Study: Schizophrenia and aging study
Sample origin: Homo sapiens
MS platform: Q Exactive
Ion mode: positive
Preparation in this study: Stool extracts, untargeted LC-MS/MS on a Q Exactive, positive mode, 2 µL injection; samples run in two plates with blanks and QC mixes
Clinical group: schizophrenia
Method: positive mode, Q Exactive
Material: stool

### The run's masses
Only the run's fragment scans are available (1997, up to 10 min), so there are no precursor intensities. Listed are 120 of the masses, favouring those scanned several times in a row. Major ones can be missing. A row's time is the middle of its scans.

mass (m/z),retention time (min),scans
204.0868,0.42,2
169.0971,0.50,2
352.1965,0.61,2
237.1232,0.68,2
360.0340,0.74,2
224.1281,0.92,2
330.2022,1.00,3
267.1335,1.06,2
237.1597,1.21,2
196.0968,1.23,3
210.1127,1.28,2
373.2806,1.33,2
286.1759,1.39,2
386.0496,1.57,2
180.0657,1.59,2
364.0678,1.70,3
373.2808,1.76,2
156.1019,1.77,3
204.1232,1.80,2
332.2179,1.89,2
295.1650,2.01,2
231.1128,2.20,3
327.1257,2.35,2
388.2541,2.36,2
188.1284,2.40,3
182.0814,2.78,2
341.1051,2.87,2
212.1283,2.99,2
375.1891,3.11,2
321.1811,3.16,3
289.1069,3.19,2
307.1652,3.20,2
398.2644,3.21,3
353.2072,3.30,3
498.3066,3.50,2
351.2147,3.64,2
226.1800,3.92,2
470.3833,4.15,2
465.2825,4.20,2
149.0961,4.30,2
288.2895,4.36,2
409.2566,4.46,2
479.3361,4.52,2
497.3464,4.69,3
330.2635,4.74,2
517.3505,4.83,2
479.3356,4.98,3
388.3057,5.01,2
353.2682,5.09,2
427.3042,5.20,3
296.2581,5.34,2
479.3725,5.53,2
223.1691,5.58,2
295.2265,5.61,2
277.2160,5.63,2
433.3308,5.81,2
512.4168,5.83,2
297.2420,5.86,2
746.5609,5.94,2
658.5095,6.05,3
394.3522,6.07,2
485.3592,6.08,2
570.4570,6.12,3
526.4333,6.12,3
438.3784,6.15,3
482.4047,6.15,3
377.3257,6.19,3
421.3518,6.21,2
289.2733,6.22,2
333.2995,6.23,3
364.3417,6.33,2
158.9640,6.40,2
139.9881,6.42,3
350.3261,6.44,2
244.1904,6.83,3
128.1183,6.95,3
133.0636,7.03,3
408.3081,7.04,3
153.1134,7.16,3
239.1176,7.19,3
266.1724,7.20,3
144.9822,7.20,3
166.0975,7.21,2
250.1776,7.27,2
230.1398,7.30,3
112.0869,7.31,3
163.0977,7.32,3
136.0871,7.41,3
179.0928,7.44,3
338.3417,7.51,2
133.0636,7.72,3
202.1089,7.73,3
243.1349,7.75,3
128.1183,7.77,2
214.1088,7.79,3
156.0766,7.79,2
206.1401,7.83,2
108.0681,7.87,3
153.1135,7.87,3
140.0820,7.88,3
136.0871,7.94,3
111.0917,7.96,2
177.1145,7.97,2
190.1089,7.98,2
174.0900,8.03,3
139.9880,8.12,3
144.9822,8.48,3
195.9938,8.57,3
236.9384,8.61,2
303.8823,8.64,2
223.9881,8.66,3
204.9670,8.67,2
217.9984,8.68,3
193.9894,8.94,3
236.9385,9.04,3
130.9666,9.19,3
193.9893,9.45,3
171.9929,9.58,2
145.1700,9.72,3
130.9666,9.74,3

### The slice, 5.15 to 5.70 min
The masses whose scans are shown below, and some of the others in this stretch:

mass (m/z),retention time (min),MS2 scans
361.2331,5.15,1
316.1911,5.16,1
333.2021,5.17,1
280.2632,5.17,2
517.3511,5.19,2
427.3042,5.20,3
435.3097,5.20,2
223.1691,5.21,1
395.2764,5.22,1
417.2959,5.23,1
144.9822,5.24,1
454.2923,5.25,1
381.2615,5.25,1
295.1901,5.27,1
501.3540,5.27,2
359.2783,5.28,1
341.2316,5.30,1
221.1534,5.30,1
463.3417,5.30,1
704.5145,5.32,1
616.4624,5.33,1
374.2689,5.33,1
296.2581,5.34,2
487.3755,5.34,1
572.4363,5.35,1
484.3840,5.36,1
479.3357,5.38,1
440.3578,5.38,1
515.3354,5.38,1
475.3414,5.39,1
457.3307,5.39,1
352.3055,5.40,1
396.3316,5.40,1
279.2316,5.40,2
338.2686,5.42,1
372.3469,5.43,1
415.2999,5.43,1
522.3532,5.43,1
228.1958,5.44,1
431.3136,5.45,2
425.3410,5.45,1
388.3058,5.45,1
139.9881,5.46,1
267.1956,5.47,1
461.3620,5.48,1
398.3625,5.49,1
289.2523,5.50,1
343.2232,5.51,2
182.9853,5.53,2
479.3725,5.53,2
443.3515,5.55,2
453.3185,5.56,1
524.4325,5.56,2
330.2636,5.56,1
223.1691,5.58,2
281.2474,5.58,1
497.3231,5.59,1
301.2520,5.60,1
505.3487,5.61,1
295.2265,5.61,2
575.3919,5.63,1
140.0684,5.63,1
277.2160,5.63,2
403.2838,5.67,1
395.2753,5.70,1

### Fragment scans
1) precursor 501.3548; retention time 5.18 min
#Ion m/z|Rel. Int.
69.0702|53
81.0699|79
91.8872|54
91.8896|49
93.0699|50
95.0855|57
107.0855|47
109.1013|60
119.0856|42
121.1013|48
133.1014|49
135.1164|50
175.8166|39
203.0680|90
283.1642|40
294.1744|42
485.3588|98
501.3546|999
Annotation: Ion formula probably C29H50NaO5+.
Peak formulas, by exact mass:
  501.3546 = C29H50NaO5+ precursor
  203.0680 = C10H12NaO3+
  135.1164 = C10H15+
  133.1014 = C10H13+
  121.1013 = C9H13+
  119.0856 = C9H11+
  109.1013 = C8H13+
  107.0855 = C8H11+
  95.0855 = C7H11+
  93.0699 = C7H9+
  81.0699 = C6H9+
  69.0702 = C5H9+

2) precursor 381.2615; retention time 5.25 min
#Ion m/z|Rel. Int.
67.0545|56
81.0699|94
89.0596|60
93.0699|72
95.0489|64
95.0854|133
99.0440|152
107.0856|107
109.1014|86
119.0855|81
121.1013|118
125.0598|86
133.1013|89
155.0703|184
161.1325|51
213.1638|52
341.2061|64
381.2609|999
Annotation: Likely formula C20H38O5 ([M+Na]+, ion C20H38NaO5+). This ion alone may not settle the call.
Peak formulas, by exact mass:
  381.2609 = C20H38NaO5+ precursor
  161.1325 = C12H17+
  155.0703 = C8H11O3+
  133.1013 = C10H13+
  125.0598 = C7H9O2+
  121.1013 = C9H13+
  119.0855 = C9H11+
  109.1014 = C8H13+
  107.0856 = C8H11+
  99.0440 = C5H7O2+
  95.0854 = C7H11+
  95.0489 = C6H7O+
  93.0699 = C7H9+
  81.0699 = C6H9+
  67.0545 = C5H7+

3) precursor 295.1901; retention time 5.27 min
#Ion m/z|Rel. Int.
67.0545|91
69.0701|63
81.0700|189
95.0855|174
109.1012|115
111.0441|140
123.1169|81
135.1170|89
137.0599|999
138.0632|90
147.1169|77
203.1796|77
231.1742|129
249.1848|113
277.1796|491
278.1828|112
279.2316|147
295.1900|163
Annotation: Composition C17H27O4+; not identified further.
Peak formulas, by exact mass:
  295.1900 = C17H27O4+ precursor
  277.1796 = C17H25O3+ (H2O lost)
  249.1848 = C16H25O2+ (CH2O2 lost)
  231.1742 = C16H23O+ (CH2O2 + H2O lost)
  203.1796 = C15H23+ (C2H4O4 lost)
  147.1169 = C11H15+ (C6H12O4 lost)
  137.0599 = C8H9O2+ (C9H18O2 lost)
  135.1170 = C10H15+ (C7H12O4 lost)
  123.1169 = C9H15+ (C8H12O4 lost)
  111.0441 = C6H7O2+ (C11H20O2 lost)
  109.1012 = C8H13+ (C9H14O4 lost)
  95.0855 = C7H11+
  81.0700 = C6H9+
  69.0701 = C5H9+
  67.0545 = C5H7+

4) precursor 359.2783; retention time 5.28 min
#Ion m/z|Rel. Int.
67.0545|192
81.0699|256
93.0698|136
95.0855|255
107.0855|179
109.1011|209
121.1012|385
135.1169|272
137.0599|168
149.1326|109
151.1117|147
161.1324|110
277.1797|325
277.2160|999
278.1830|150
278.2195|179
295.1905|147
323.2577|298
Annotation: Appears at about the same time as scan 2, and the two masses fit one molecule, C20H38O5, as [M+Na]+ there and [M+H]+ here. That would make the ion C20H39O5+.
Peak formulas, by exact mass:
  323.2577 = C20H35O3+ (2 H2O lost)
  277.2160 = C18H29O2+
  161.1324 = C12H17+
  151.1117 = C10H15O+
  149.1326 = C11H17+
  137.0599 = C8H9O2+
  135.1169 = C10H15+
  121.1012 = C9H13+
  109.1011 = C8H13+
  107.0855 = C8H11+
  95.0855 = C7H11+
  93.0698 = C7H9+
  81.0699 = C6H9+
  67.0545 = C5H7+

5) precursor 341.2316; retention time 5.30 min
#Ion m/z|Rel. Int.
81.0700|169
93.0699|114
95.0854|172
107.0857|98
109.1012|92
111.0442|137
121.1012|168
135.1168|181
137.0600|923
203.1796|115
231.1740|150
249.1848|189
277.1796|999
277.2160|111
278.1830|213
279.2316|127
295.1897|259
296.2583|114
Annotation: Likely formula C19H32O5 ([M+H]+, ion C19H33O5+).
Peak formulas, by exact mass:
  295.1897 = C17H27O4+ (C2H6O lost)
  279.2316 = C18H31O2+ (CH2O3 lost)
  277.2160 = C18H29O2+ (CH2O2 + H2O lost)
  277.1796 = C17H25O3+
  249.1848 = C16H25O2+ (C3H8O3 lost)
  231.1740 = C16H23O+
  203.1796 = C15H23+ (C4H10O5 lost)
  137.0600 = C8H9O2+
  135.1168 = C10H15+
  121.1012 = C9H13+
  111.0442 = C6H7O2+
  109.1012 = C8H13+
  107.0857 = C8H11+
  95.0854 = C7H11+
  93.0699 = C7H9+
  81.0700 = C6H9+
Chance of each structure for C19H32O5 [M+H]+:
  COC(=O)CCCCCCCCCCC1(OC)OC(=O)C(C)=C1C (0.26)
  CCOC(=O)CCCCCCCCCCC1(O)OC(=O)C(C)=C1C (in silico) (0.03)
  not listed (0.71)

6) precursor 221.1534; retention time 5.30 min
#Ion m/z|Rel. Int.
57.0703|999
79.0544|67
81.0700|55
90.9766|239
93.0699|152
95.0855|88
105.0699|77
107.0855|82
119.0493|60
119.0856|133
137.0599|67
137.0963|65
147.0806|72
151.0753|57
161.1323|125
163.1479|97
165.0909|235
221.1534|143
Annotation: Composition C14H21O2+; not identified further.
Peak formulas, by exact mass:
  221.1534 = C14H21O2+ precursor
  165.0909 = C10H13O2+ (C4H8 lost)
  163.1479 = C12H19+ (C2H2O2 lost)
  161.1323 = C12H17+ (C2H4O2 lost)
  151.0753 = C9H11O2+ (C5H10 lost)
  147.0806 = C10H11O+ (C4H10O lost)
  137.0963 = C9H13O+ (C5H8O lost)
  137.0599 = C8H9O2+ (C6H12 lost)
  119.0856 = C9H11+ (C5H10O2 lost)
  119.0493 = C8H7O+ (C6H14O lost)
  107.0855 = C8H11+ (C6H10O2 lost)
  105.0699 = C8H9+ (C6H12O2 lost)
  95.0855 = C7H11+ (C7H10O2 lost)
  93.0699 = C7H9+ (C7H12O2 lost)
  81.0700 = C6H9+ (C8H12O2 lost)
  79.0544 = C6H7+ (C8H14O2 lost)
  57.0703 = C4H9+ (C10H12O2 lost)

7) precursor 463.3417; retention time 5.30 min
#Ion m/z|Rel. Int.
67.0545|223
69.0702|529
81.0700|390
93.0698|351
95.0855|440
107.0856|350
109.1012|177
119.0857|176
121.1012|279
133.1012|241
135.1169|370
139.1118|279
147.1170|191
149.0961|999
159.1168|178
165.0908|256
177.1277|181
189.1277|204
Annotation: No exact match. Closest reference: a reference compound, CC1CC(C(O)C(C)(C)O)OC2CC3(C)C4(C)CCC5C(C)(C)C(=O)CCC5(C)C4CCC3(O)C12O ([M+H-H2O]+ 489.3575), shifted by -26.0157 (-C2H2). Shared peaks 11, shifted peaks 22. That gives C28H47O5+. Treat the relationship as a lead only.
Peak formulas, by exact mass:
  189.1277 = C13H17O+
  177.1277 = C12H17O+
  159.1168 = C12H15+
  149.0961 = C10H13O+
  147.1170 = C11H15+
  139.1118 = C9H15O+
  135.1169 = C10H15+
  133.1012 = C10H13+
  121.1012 = C9H13+
  119.0857 = C9H11+
  109.1012 = C8H13+
  107.0856 = C8H11+
  95.0855 = C7H11+
  93.0698 = C7H9+
  81.0700 = C6H9+
  69.0702 = C5H9+
  67.0545 = C5H7+

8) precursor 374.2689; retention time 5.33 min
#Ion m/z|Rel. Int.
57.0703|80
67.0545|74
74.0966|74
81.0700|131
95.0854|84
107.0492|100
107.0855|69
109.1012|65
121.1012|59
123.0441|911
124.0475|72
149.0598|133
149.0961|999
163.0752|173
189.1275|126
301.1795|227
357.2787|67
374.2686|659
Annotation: Ion formula probably C23H36NO3+.
Peak formulas, by exact mass:
  374.2686 = C23H36NO3+ precursor
  301.1795 = C19H25O3+ (C4H11N lost)
  189.1275 = C13H17O+ (C10H19NO2 lost)
  163.0752 = C10H11O2+
  149.0961 = C10H13O+
  149.0598 = C9H9O2+
  123.0441 = C7H7O2+
  121.1012 = C9H13+
  109.1012 = C8H13+
  107.0855 = C8H11+
  107.0492 = C7H7O+
  95.0854 = C7H11+
  81.0700 = C6H9+
  74.0966 = C4H12N+
  67.0545 = C5H7+
  57.0703 = C4H9+

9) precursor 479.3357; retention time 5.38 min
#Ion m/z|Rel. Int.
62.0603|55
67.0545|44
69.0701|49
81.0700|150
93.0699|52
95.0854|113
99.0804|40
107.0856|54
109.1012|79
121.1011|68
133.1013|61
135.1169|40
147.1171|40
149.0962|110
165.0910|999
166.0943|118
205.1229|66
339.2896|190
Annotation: Likely formula C28H46O6 ([M+H]+, ion C28H47O6+).
Peak formulas, by exact mass:
  339.2896 = C21H39O3+ (C7H8O3 lost)
  205.1229 = C13H17O2+
  165.0910 = C10H13O2+
  149.0962 = C10H13O+
  147.1171 = C11H15+
  133.1013 = C10H13+
  121.1011 = C9H13+
  109.1012 = C8H13+
  107.0856 = C8H11+
  99.0804 = C6H11O+
  95.0854 = C7H11+
  93.0699 = C7H9+
  81.0700 = C6H9+
  69.0701 = C5H9+
  67.0545 = C5H7+

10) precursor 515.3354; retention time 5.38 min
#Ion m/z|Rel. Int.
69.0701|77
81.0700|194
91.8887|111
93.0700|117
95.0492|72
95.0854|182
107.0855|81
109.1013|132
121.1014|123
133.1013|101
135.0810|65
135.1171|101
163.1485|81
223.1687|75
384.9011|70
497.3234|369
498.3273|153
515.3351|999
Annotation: Low-mass fragments fit 163.1485 C12H19+, 135.1171 C10H15+, 135.0810 C9H11O+, 133.1013 C10H13+, 121.1014 C9H13+, 109.1013 C8H13+, 107.0855 C8H11+, 95.0854 C7H11+, 95.0492 C6H7O+, 93.0700 C7H9+, 81.0700 C6H9+, 69.0701 C5H9+. Candidate ion formulas, none certain: C24H52O9P+, score 0.19. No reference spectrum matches.

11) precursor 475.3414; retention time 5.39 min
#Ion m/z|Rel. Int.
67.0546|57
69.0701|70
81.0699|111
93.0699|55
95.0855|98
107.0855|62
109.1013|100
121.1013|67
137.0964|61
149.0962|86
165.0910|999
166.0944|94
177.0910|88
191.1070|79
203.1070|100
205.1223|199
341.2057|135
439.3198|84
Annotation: Composition C29H47O5+; not identified further.
Peak formulas, by exact mass:
  439.3198 = C29H43O3+ (2 H2O lost)
  205.1223 = C13H17O2+
  203.1070 = C13H15O2+
  191.1070 = C12H15O2+
  177.0910 = C11H13O2+
  165.0910 = C10H13O2+
  149.0962 = C10H13O+
  137.0964 = C9H13O+
  121.1013 = C9H13+
  109.1013 = C8H13+
  107.0855 = C8H11+
  95.0855 = C7H11+
  93.0699 = C7H9+
  81.0699 = C6H9+
  69.0701 = C5H9+
  67.0546 = C5H7+

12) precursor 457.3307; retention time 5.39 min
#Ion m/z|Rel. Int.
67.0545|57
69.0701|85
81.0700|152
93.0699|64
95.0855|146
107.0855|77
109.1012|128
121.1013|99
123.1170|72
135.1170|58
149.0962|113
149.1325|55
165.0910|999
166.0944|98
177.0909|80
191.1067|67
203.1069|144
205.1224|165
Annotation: Composition C29H45O4+; not identified further.
Peak formulas, by exact mass:
  205.1224 = C13H17O2+
  203.1069 = C13H15O2+
  191.1067 = C12H15O2+
  177.0909 = C11H13O2+
  165.0910 = C10H13O2+
  149.1325 = C11H17+
  149.0962 = C10H13O+
  135.1170 = C10H15+
  123.1170 = C9H15+
  121.1013 = C9H13+
  109.1012 = C8H13+
  107.0855 = C8H11+
  95.0855 = C7H11+
  93.0699 = C7H9+
  81.0700 = C6H9+
  69.0701 = C5H9+
  67.0545 = C5H7+

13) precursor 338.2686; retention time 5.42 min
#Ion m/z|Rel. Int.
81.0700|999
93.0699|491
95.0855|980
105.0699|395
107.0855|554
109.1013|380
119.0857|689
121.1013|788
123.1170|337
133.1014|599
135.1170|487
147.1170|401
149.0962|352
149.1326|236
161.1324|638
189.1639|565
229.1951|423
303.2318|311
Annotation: Composition C20H36NO3+; not identified further.
Peak formulas, by exact mass:
  303.2318 = C20H31O2+ (H2O + NH3 lost)
  229.1951 = C17H25+
  189.1639 = C14H21+ (C6H15NO3 lost)
  161.1324 = C12H17+ (C8H19NO3 lost)
  149.1326 = C11H17+ (C9H19NO3 lost)
  149.0962 = C10H13O+ (C10H23NO2 lost)
  147.1170 = C11H15+ (C9H21NO3 lost)
  135.1170 = C10H15+
  133.1014 = C10H13+
  123.1170 = C9H15+
  121.1013 = C9H13+
  119.0857 = C9H11+
  109.1013 = C8H13+
  107.0855 = C8H11+
  105.0699 = C8H9+
  95.0855 = C7H11+
  93.0699 = C7H9+
  81.0700 = C6H9+

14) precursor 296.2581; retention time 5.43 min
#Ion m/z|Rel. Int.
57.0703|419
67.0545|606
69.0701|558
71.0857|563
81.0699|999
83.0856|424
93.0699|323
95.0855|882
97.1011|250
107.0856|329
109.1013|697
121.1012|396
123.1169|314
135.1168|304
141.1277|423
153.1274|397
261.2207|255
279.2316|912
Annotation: Composition C18H34NO2+; not identified further.
Peak formulas, by exact mass:
  279.2316 = C18H31O2+ (NH3 lost)
  261.2207 = C18H29O+ (H2O + NH3 lost)
  153.1274 = C10H17O+ (C8H17NO lost)
  141.1277 = C9H17O+ (C9H17NO lost)
  135.1168 = C10H15+ (C8H19NO2 lost)
  123.1169 = C9H15+ (C9H19NO2 lost)
  121.1012 = C9H13+ (C9H21NO2 lost)
  109.1013 = C8H13+ (C10H21NO2 lost)
  107.0856 = C8H11+ (C10H23NO2 lost)
  97.1011 = C7H13+ (C11H21NO2 lost)
  95.0855 = C7H11+
  93.0699 = C7H9+
  83.0856 = C6H11+
  81.0699 = C6H9+
  71.0857 = C5H11+
  69.0701 = C5H9+
  67.0545 = C5H7+
  57.0703 = C4H9+

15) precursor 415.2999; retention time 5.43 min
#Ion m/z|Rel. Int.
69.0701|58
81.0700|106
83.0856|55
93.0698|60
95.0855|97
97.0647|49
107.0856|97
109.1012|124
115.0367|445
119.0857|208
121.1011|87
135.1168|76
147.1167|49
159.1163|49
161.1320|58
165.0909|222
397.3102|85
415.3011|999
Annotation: Low-mass fragments fit 161.1320 C12H17+, 147.1167 C11H15+, 135.1168 C10H15+, 121.1011 C9H13+, 119.0857 C9H11+, 109.1012 C8H13+, 107.0856 C8H11+, 97.0647 C6H9O+, 95.0855 C7H11+, 93.0698 C7H9+, 83.0856 C6H11+, 81.0700 C6H9+, 69.0701 C5H9+. No formula scored well. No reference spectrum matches.

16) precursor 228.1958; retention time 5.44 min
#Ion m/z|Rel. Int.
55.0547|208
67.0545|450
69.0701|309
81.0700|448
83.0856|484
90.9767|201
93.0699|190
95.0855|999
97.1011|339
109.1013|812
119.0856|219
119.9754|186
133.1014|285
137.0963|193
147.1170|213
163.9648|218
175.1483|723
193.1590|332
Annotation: Composition C13H26NO2+; not identified further. Likely class: Fatty Acyls.
Peak formulas, by exact mass:
  193.1590 = C13H21O+ (H2O + NH3 lost)
  175.1483 = C13H19+ (2 H2O + NH3 lost)
  147.1170 = C11H15+
  133.1014 = C10H13+
  119.0856 = C9H11+
  109.1013 = C8H13+ (C5H13NO2 lost)
  97.1011 = C7H13+ (C6H13NO2 lost)
  95.0855 = C7H11+ (C6H15NO2 lost)
  93.0699 = C7H9+
  83.0856 = C6H11+ (C7H15NO2 lost)
  81.0700 = C6H9+ (C7H17NO2 lost)
  69.0701 = C5H9+ (C8H17NO2 lost)
  67.0545 = C5H7+ (C8H19NO2 lost)
  55.0547 = C4H7+ (C9H19NO2 lost)

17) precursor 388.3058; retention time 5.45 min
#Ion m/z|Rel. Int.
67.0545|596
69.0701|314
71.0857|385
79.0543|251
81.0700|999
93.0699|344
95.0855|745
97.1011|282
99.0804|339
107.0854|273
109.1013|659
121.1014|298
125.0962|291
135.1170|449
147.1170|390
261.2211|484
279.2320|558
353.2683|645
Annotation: Likely formula C21H38O5 ([M+NH4]+, ion C21H42NO5+).
Peak formulas, by exact mass:
  353.2683 = C21H37O4+ (H2O + NH3 lost)
  279.2320 = C18H31O2+
  261.2211 = C18H29O+
  147.1170 = C11H15+
  135.1170 = C10H15+
  125.0962 = C8H13O+
  121.1014 = C9H13+
  109.1013 = C8H13+
  107.0854 = C8H11+
  99.0804 = C6H11O+
  97.1011 = C7H13+
  95.0855 = C7H11+
  93.0699 = C7H9+
  81.0700 = C6H9+
  79.0543 = C6H7+
  71.0857 = C5H11+
  69.0701 = C5H9+
  67.0545 = C5H7+

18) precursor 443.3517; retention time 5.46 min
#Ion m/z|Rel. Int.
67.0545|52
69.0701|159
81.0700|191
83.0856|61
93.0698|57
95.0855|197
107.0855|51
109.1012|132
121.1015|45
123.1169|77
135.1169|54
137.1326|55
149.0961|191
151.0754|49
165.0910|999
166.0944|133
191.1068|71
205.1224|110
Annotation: Composition C29H47O3+; not identified further. Likely class: Prenol lipids.
Peak formulas, by exact mass:
  205.1224 = C13H17O2+
  191.1068 = C12H15O2+
  165.0910 = C10H13O2+
  151.0754 = C9H11O2+
  149.0961 = C10H13O+
  137.1326 = C10H17+
  135.1169 = C10H15+
  123.1169 = C9H15+
  121.1015 = C9H13+
  109.1012 = C8H13+
  107.0855 = C8H11+
  95.0855 = C7H11+
  93.0698 = C7H9+
  83.0856 = C6H11+
  81.0700 = C6H9+
  69.0701 = C5H9+
  67.0545 = C5H7+

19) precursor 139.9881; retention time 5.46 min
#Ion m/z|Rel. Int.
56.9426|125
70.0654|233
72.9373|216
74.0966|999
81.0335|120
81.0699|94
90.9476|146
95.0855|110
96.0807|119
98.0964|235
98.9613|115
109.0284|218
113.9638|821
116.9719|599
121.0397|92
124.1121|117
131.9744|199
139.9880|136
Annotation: Likely inorganic or metal-containing ion. A better scan would help confirm this.

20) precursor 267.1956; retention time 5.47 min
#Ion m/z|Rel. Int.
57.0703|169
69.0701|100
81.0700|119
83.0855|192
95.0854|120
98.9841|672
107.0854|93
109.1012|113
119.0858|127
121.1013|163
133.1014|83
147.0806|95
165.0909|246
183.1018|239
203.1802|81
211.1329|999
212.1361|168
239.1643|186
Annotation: Likely formula C16H26O3 ([M+H]+, ion C16H27O3+).
Peak formulas, by exact mass:
  239.1643 = C14H23O3+ (C2H4 lost)
  211.1329 = C12H19O3+ (C4H8 lost)
  203.1802 = C15H23+ (CH2O2 + H2O lost)
  183.1018 = C10H15O3+ (C6H12 lost)
  165.0909 = C10H13O2+ (C6H14O lost)
  133.1014 = C10H13+ (C6H14O3 lost)
  121.1013 = C9H13+ (C7H14O3 lost)
  119.0858 = C9H11+ (C7H16O3 lost)
  109.1012 = C8H13+ (C8H14O3 lost)
  107.0854 = C8H11+ (C8H16O3 lost)
  95.0854 = C7H11+ (C9H16O3 lost)
  83.0855 = C6H11+ (C10H16O3 lost)
  81.0700 = C6H9+ (C10H18O3 lost)
  69.0701 = C5H9+ (C11H18O3 lost)
  57.0703 = C4H9+

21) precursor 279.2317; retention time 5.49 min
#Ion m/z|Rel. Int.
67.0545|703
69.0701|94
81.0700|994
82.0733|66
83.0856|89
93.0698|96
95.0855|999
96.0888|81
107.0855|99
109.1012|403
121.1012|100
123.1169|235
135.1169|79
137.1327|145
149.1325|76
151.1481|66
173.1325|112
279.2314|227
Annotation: Composition C18H31O2+; not identified further. Likely class: Fatty Acyls.
Peak formulas, by exact mass:
  279.2314 = C18H31O2+ precursor
  151.1481 = C11H19+ (C7H12O2 lost)
  149.1325 = C11H17+ (C7H14O2 lost)
  137.1327 = C10H17+ (C8H14O2 lost)
  135.1169 = C10H15+ (C8H16O2 lost)
  123.1169 = C9H15+ (C9H16O2 lost)
  121.1012 = C9H13+ (C9H18O2 lost)
  109.1012 = C8H13+ (C10H18O2 lost)
  107.0855 = C8H11+ (C10H20O2 lost)
  95.0855 = C7H11+ (C11H20O2 lost)
  93.0698 = C7H9+ (C11H22O2 lost)
  83.0856 = C6H11+ (C12H20O2 lost)
  81.0700 = C6H9+ (C12H22O2 lost)
  69.0701 = C5H9+
  67.0545 = C5H7+

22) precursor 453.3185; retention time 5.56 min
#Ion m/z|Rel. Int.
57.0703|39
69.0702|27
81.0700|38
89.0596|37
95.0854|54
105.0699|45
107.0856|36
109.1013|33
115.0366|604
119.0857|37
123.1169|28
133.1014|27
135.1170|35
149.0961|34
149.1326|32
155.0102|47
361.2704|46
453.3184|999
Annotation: Ion formula probably C24H46NaO6+. A better scan would help confirm this.
Peak formulas, by exact mass:
  453.3184 = C24H46NaO6+ precursor
  361.2704 = C21H38NaO3+ (C3H8O3 lost)
  149.1326 = C11H17+
  149.0961 = C10H13O+
  135.1170 = C10H15+
  133.1014 = C10H13+
  123.1169 = C9H15+
  119.0857 = C9H11+
  115.0366 = C3H8NaO3+
  109.1013 = C8H13+
  107.0856 = C8H11+
  105.0699 = C8H9+
  95.0854 = C7H11+
  81.0700 = C6H9+
  69.0702 = C5H9+
  57.0703 = C4H9+

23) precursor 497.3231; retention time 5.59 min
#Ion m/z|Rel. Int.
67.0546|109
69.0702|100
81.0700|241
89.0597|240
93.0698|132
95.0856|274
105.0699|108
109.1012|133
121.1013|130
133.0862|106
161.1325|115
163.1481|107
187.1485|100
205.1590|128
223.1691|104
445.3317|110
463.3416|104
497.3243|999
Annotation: Low-mass fragments fit 163.1481 C12H19+, 161.1325 C12H17+, 133.0862 C6H13O3+, 121.1013 C9H13+, 109.1012 C8H13+, 105.0699 C8H9+, 95.0856 C7H11+, 93.0698 C7H9+, 89.0597 C4H9O2+, 81.0700 C6H9+, 69.0702 C5H9+, 67.0546 C5H7+. Possible markers: 133.0862 (polyethylene glycol unit), 89.0597 (polyethylene glycol unit). Candidate ion formulas, none certain: C24H50O8P+, score 0.25. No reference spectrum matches.

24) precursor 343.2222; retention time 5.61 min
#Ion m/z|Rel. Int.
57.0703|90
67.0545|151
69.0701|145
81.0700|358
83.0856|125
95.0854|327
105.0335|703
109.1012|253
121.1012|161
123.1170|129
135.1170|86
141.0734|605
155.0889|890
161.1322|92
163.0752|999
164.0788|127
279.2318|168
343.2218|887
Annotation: Low-mass fragments fit 161.1322 C12H17+, 135.1170 C10H15+, 123.1170 C9H15+, 121.1012 C9H13+, 109.1012 C8H13+, 95.0854 C7H11+, 83.0856 C6H11+, 81.0700 C6H9+, 69.0701 C5H9+, 67.0545 C5H7+, 57.0703 C4H9+. No formula scored well. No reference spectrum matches.

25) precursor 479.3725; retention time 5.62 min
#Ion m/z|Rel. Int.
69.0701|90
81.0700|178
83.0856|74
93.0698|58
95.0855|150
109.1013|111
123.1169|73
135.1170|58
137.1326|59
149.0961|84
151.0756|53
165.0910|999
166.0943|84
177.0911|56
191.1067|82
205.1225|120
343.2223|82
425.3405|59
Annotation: Likely formula C29H50O5 ([M+H]+, ion C29H51O5+).
Peak formulas, by exact mass:
  425.3405 = C29H45O2+ (3 H2O lost)
  205.1225 = C13H17O2+
  191.1067 = C12H15O2+
  177.0911 = C11H13O2+
  165.0910 = C10H13O2+
  151.0756 = C9H11O2+
  149.0961 = C10H13O+
  137.1326 = C10H17+
  135.1170 = C10H15+
  123.1169 = C9H15+
  109.1013 = C8H13+
  95.0855 = C7H11+
  93.0698 = C7H9+
  83.0856 = C6H11+
  81.0700 = C6H9+
  69.0701 = C5H9+

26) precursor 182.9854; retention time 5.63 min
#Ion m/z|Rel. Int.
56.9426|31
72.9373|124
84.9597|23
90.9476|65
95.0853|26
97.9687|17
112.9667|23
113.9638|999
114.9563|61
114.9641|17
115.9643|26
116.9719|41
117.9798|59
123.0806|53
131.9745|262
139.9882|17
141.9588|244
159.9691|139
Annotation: Likely inorganic or metal-containing ion.

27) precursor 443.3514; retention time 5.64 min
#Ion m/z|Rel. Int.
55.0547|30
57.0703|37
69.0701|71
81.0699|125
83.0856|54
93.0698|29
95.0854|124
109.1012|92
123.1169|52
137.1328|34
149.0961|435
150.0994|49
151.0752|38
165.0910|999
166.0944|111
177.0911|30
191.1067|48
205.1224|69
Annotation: Composition C29H47O3+; not identified further.
Peak formulas, by exact mass:
  205.1224 = C13H17O2+
  191.1067 = C12H15O2+
  165.0910 = C10H13O2+
  149.0961 = C10H13O+
  123.1169 = C9H15+
  109.1012 = C8H13+
  95.0854 = C7H11+
  83.0856 = C6H11+
  81.0699 = C6H9+
  69.0701 = C5H9+

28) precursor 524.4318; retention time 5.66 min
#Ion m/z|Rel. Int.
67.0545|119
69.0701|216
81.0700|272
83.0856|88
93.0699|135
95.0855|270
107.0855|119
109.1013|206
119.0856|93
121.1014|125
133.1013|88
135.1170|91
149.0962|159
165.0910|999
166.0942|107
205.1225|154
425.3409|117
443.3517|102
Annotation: Likely formula C31H54O5 ([M+NH4]+, ion C31H58NO5+).
Peak formulas, by exact mass:
  443.3517 = C29H47O3+
  425.3409 = C29H45O2+
  205.1225 = C13H17O2+
  165.0910 = C10H13O2+
  149.0962 = C10H13O+
  135.1170 = C10H15+
  133.1013 = C10H13+
  121.1014 = C9H13+
  119.0856 = C9H11+
  109.1013 = C8H13+
  107.0855 = C8H11+
  95.0855 = C7H11+
  93.0699 = C7H9+
  83.0856 = C6H11+
  81.0700 = C6H9+
  69.0701 = C5H9+
  67.0545 = C5H7+

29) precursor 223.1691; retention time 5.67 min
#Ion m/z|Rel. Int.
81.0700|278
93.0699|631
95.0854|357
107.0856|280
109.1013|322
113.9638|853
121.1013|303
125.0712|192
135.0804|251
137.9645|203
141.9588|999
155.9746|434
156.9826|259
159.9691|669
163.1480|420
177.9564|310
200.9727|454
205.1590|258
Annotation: Likely formula C14H22O2 ([M+H]+, ion C14H23O2+). Much of the strong signal is not assigned to this ion.

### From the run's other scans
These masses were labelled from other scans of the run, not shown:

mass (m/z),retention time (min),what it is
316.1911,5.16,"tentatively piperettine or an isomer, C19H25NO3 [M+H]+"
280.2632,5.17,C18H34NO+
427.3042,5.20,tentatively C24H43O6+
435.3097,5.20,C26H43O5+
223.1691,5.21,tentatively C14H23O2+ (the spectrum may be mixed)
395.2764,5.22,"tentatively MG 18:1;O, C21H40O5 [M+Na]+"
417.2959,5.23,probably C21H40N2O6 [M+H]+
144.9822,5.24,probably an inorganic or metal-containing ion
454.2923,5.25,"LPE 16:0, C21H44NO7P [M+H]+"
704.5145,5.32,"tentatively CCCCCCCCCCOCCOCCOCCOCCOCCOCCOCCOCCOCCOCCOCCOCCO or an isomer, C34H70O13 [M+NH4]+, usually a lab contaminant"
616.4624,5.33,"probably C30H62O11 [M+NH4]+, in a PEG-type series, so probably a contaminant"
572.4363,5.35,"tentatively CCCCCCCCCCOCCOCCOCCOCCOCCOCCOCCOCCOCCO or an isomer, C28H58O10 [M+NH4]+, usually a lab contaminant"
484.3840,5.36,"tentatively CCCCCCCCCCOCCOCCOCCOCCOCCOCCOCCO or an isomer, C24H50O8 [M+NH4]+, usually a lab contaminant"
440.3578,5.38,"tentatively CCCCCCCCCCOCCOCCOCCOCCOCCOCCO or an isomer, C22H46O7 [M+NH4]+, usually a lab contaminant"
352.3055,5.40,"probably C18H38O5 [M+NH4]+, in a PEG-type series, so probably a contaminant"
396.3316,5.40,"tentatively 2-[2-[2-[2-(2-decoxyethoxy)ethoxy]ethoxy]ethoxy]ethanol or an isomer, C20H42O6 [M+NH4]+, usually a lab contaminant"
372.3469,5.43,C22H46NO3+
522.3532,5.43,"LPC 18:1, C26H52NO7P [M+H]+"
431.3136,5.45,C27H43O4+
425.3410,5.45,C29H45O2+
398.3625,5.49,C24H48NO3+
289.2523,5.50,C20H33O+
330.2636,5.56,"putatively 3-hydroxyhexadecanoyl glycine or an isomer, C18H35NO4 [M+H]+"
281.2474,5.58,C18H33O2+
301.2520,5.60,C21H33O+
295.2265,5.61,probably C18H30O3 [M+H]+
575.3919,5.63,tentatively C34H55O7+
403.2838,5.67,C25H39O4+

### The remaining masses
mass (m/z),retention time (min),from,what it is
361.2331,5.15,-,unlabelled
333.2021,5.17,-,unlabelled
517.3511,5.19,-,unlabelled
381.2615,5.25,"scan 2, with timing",probably [M+Na]+ of the molecule that gives 359.2783 (C20H38O5)
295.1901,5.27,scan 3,C17H27O4+
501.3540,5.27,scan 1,tentatively C29H50NaO5+
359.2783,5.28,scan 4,probably C20H38O5 [M+H]+
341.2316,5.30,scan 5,probably C19H32O5 [M+H]+
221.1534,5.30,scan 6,C14H21O2+
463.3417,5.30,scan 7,C28H47O5+
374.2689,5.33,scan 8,tentatively C23H36NO3+
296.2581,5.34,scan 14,C18H34NO2+
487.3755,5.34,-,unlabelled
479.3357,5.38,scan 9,probably C28H46O6 [M+H]+
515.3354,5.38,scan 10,unlabelled
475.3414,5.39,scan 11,C29H47O5+
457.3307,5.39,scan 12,C29H45O4+
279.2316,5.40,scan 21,C18H31O2+
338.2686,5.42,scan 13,C20H36NO3+
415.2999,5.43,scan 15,unlabelled
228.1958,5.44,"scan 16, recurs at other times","C13H26NO2+ (perhaps background, or a peak's tail)"
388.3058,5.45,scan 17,probably C21H38O5 [M+NH4]+
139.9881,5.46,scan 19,probably an inorganic or metal-containing ion
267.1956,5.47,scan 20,probably C16H26O3 [M+H]+
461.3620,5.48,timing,probably [M+H-H2O]+ of the molecule that gives 479.3725 (C29H50O5)
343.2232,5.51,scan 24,unlabelled
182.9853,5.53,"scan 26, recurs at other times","probably an inorganic or metal-containing ion (perhaps background, or a peak's tail)"
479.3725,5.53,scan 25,probably C29H50O5 [M+H]+
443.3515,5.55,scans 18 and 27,C29H47O3+
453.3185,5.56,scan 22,tentatively C24H46NaO6+
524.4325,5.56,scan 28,probably C31H54O5 [M+NH4]+
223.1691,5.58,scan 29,probably C14H22O2 [M+H]+ (the spectrum may be mixed)
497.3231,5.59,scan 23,unlabelled
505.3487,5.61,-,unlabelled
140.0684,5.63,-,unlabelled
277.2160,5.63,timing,probably [M+H-H2O]+ of the molecule that gives 295.2265 (C18H30O3)
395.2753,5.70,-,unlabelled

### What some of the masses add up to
- At 5.28 min, 2 masses probably come from one molecule, C20H38O5: 359.2783 [M+H]+ and 381.2615 [M+Na]+.
- At 5.53 min, 2 masses probably come from one molecule, C29H50O5: 479.3725 [M+H]+ and 461.3620 [M+H-H2O]+.
- At 5.61 min, 2 masses probably come from one molecule, C18H30O3: 295.2265 [M+H]+ and 277.2160 [M+H-H2O]+.